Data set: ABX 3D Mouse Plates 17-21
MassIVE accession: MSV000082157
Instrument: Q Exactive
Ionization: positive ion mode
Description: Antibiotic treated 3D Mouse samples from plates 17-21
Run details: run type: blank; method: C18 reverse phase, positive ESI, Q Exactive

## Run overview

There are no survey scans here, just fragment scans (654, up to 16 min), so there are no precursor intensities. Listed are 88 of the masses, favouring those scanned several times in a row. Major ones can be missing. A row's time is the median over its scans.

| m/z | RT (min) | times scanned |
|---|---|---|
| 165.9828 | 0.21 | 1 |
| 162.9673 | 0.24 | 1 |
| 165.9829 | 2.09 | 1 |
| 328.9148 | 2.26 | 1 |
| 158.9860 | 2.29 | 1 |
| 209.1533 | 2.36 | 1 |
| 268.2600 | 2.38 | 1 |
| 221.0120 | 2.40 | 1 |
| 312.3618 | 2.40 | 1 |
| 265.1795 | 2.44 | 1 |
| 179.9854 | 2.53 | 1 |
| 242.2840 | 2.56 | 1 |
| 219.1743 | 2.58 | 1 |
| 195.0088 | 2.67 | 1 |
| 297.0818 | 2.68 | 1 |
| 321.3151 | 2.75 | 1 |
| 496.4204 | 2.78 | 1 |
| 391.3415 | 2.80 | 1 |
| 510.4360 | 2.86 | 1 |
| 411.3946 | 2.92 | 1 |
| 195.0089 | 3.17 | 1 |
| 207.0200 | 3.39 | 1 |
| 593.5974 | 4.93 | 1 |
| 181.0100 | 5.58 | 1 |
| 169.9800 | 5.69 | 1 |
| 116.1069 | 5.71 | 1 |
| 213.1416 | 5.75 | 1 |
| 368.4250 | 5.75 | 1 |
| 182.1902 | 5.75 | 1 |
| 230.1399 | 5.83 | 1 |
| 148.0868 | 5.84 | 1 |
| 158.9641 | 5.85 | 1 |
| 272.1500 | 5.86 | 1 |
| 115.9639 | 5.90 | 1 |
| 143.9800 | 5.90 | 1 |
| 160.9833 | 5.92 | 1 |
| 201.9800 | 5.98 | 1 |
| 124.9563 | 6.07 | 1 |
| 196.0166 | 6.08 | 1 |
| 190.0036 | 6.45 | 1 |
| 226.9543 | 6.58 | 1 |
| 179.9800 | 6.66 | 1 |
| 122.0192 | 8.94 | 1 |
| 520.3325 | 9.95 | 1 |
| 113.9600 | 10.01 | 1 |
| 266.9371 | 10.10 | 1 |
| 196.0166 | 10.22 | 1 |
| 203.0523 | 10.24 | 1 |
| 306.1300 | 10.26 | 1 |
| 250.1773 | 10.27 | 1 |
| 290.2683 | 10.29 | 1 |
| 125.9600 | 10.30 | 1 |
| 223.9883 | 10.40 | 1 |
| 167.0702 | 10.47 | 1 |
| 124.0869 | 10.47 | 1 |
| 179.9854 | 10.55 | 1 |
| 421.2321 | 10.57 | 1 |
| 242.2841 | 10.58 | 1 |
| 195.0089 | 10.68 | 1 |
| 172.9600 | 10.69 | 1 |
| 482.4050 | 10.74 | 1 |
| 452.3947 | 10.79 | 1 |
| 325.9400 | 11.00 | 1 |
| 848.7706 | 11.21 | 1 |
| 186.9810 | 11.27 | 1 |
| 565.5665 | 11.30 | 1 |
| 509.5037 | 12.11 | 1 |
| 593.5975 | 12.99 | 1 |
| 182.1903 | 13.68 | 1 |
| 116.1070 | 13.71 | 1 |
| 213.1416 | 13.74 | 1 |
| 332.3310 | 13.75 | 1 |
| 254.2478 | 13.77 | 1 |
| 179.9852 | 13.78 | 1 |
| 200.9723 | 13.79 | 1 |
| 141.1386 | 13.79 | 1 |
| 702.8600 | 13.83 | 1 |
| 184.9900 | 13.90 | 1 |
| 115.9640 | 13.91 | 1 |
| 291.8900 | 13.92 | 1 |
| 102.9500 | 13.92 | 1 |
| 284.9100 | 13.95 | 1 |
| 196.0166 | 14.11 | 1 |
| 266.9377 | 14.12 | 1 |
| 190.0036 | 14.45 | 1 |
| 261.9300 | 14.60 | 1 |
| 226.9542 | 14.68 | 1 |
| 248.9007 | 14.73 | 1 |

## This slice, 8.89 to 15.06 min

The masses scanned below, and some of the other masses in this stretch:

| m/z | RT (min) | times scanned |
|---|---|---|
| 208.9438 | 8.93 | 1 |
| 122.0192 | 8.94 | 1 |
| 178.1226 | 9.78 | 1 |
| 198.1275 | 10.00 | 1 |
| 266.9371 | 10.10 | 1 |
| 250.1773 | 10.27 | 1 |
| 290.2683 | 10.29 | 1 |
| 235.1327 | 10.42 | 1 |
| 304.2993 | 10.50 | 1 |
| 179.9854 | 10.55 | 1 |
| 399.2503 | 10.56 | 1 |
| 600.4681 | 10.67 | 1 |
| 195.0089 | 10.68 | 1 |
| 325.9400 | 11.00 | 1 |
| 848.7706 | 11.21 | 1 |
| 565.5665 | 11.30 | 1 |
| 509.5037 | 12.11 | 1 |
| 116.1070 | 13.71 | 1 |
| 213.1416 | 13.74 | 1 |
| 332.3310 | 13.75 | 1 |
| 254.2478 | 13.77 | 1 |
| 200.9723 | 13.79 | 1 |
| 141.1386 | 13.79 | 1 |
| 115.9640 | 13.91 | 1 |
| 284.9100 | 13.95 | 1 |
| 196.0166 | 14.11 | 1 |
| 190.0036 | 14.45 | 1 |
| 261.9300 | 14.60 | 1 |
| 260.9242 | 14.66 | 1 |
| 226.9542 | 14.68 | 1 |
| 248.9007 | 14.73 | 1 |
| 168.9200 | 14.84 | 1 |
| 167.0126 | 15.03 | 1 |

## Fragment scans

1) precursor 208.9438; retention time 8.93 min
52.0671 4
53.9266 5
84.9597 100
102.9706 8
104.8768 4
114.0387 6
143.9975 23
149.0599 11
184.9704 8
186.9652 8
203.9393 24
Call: Likely inorganic or metal-containing ion.

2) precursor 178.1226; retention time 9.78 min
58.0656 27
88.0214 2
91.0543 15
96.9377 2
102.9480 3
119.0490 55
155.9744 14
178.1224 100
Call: Ion formula C11H16NO+; adduct and structure open.
Candidates for C11H16NO [M]+, with the chance of each:
(3-formylphenyl)methyl-trimethylazanium, C[N+](C)(C)Cc1cccc(C=O)c1 0.18
(2-formylphenyl)methyl-trimethylazanium, C[N+](C)(C)Cc1ccccc1C=O 0.18
trimethyl(phenacyl)azanium, C[N+](C)(C)CC(=O)c1ccccc1 0.16
(4-formylphenyl)methyl-trimethylazanium, C[N+](C)(C)Cc1ccc(C=O)cc1 0.04
other 0.44
Peak formulas, by exact mass:
58.0656 = C3H8N+ loss of C8H8O
91.0543 = C7H7+ loss of C4H9NO
119.0490 = C8H7O+ loss of C3H9N
178.1224 = precursor

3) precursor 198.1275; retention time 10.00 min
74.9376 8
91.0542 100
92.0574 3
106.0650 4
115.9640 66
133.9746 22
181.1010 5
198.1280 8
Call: Ion formula C14H16N+; adduct and structure open. Class: Benzene and substituted derivatives.
Peak formulas, by exact mass:
91.0542 = C7H7+ loss of C7H9N
181.1010 = C14H13+ loss of NH3
198.1280 = precursor

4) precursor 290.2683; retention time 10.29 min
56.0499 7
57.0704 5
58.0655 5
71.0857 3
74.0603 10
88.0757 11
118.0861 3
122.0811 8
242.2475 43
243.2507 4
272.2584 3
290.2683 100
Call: Ion formula C16H36NO3+; adduct and structure open. Class: Organonitrogen compounds.
Peak formulas, by exact mass:
56.0499 = C3H6N+
57.0704 = C4H9+
58.0655 = C3H8N+
71.0857 = C5H11+
74.0603 = C3H8NO+
88.0757 = C4H10NO+
118.0861 = C5H12NO2+ loss of C11H24O
122.0811 = C4H12NO3+ loss of C12H24
242.2475 = C15H32NO+ loss of CH4O2
272.2584 = C16H34NO2+ loss of H2O
290.2683 = precursor

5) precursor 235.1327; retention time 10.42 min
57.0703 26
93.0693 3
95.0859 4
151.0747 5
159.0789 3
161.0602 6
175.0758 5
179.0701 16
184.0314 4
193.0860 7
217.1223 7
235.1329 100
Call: Ion formula C14H19O3+; adduct and structure open.
Peak formulas, by exact mass:
57.0703 = C4H9+ loss of C10H10O3
93.0693 = C7H9+ loss of C7H10O3
95.0859 = C7H11+ loss of C7H8O3
151.0747 = C9H11O2+ loss of C5H8O
161.0602 = C10H9O2+ loss of C4H10O
175.0758 = C11H11O2+ loss of C3H8O
179.0701 = C10H11O3+ loss of C4H8
193.0860 = C11H13O3+ loss of C3H6
217.1223 = C14H17O2+ loss of H2O
235.1329 = precursor

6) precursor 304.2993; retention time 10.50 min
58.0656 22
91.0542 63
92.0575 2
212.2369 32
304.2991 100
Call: Benzododecinium, CCCCCCCCCCCC[N+](C)(C)Cc1ccccc1 or a close isomer (C21H38N, [M]+). Class: Benzene and substituted derivatives.
Candidates for C21H38N [M]+, with the chance of each:
Benzododecinium, CCCCCCCCCCCC[N+](C)(C)Cc1ccccc1 0.48
other 0.52
Peak formulas, by exact mass:
58.0656 = C3H8N+
91.0542 = C7H7+
212.2369 = C14H30N+ loss of C7H8
304.2991 = precursor

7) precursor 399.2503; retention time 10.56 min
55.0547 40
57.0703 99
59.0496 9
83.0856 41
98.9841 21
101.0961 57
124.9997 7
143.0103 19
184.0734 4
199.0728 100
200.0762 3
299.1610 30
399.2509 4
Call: Tri(butoxyethyl)phosphate, CCCCOCCOP(=O)(OCCOCCCC)OCCOCCCC or a close isomer (C18H39O7P, [M+H]+). Class: Organic phosphoric acids and derivatives.
Candidates for C18H39O7P [M+H]+, with the chance of each:
Tri(butoxyethyl)phosphate, CCCCOCCOP(=O)(OCCOCCCC)OCCOCCCC 0.48
other 0.52
Peak formulas, by exact mass:
55.0547 = C4H7+
57.0703 = C4H9+
59.0496 = C3H7O+
83.0856 = C6H11+
98.9841 = H4O4P+
101.0961 = C6H13O+
124.9997 = C2H6O4P+
143.0103 = C2H8O5P+
199.0728 = C6H16O5P+
299.1610 = C12H28O6P+ loss of C6H12O
399.2509 = precursor

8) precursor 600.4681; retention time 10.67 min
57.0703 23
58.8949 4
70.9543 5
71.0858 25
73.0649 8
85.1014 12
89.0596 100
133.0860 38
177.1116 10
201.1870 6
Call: Polidocanol, C30H62O10, [M+NH4]+, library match (level 2). SMILES CCCCCCCCCCCCOCCOCCOCCOCCOCCOCCOCCOCCOCCO The spectrum does not place double bonds or branches.
Peak formulas, by exact mass:
57.0703 = C4H9+
71.0858 = C5H11+
73.0649 = C4H9O+
85.1014 = C6H13+
89.0596 = C4H9O2+
133.0860 = C6H13O3+
177.1116 = C8H17O4+

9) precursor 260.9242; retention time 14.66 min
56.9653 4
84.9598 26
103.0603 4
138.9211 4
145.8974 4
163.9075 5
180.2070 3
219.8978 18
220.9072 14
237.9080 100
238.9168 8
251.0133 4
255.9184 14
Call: Likely inorganic or metal-containing ion.

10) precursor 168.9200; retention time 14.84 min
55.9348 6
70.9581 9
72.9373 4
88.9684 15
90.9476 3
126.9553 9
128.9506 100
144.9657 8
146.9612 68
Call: Likely inorganic or metal-containing ion.

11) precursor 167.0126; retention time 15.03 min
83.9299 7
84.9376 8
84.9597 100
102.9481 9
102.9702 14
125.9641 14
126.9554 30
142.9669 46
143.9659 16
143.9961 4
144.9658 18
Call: Likely inorganic or metal-containing ion.

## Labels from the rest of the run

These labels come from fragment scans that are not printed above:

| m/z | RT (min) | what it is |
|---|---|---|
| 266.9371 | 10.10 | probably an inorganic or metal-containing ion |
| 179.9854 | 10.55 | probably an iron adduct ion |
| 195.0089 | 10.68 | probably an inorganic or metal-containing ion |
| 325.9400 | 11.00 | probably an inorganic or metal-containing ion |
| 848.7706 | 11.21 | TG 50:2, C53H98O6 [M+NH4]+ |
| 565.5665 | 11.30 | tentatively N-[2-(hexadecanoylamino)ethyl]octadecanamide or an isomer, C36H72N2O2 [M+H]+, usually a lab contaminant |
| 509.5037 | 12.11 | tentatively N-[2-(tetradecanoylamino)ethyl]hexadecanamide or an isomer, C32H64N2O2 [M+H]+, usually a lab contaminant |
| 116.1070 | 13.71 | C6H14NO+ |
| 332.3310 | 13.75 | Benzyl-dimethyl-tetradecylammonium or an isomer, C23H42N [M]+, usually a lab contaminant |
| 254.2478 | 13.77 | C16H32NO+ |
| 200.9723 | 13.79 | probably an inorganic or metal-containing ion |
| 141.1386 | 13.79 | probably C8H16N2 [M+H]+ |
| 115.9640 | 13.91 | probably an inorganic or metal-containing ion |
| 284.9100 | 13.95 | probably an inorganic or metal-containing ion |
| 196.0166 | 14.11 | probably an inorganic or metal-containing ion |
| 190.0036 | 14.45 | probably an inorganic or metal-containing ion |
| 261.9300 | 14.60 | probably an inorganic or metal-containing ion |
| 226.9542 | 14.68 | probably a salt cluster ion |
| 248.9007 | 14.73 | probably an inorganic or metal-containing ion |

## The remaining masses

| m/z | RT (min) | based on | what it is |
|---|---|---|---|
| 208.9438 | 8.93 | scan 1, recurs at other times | probably an inorganic or metal-containing ion (perhaps background, or a peak's tail) |
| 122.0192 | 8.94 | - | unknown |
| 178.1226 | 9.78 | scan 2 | C11H16NO+ |
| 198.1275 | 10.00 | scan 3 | C14H16N+ |
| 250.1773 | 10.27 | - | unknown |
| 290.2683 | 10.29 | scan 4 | C16H36NO3+ |
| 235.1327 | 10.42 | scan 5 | C14H19O3+ |
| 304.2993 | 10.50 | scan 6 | Benzododecinium or an isomer, C21H38N [M]+, usually a lab contaminant |
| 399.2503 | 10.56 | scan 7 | Tri(butoxyethyl)phosphate or an isomer, C18H39O7P [M+H]+, usually a lab contaminant |
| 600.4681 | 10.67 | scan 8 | putatively Polidocanol or an isomer, C30H62O10 [M+NH4]+, usually a lab contaminant |
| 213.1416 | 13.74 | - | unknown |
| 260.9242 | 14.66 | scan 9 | probably an inorganic or metal-containing ion |
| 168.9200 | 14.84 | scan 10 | probably an inorganic or metal-containing ion |
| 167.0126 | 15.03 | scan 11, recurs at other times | probably an inorganic or metal-containing ion (perhaps background, or a peak's tail) |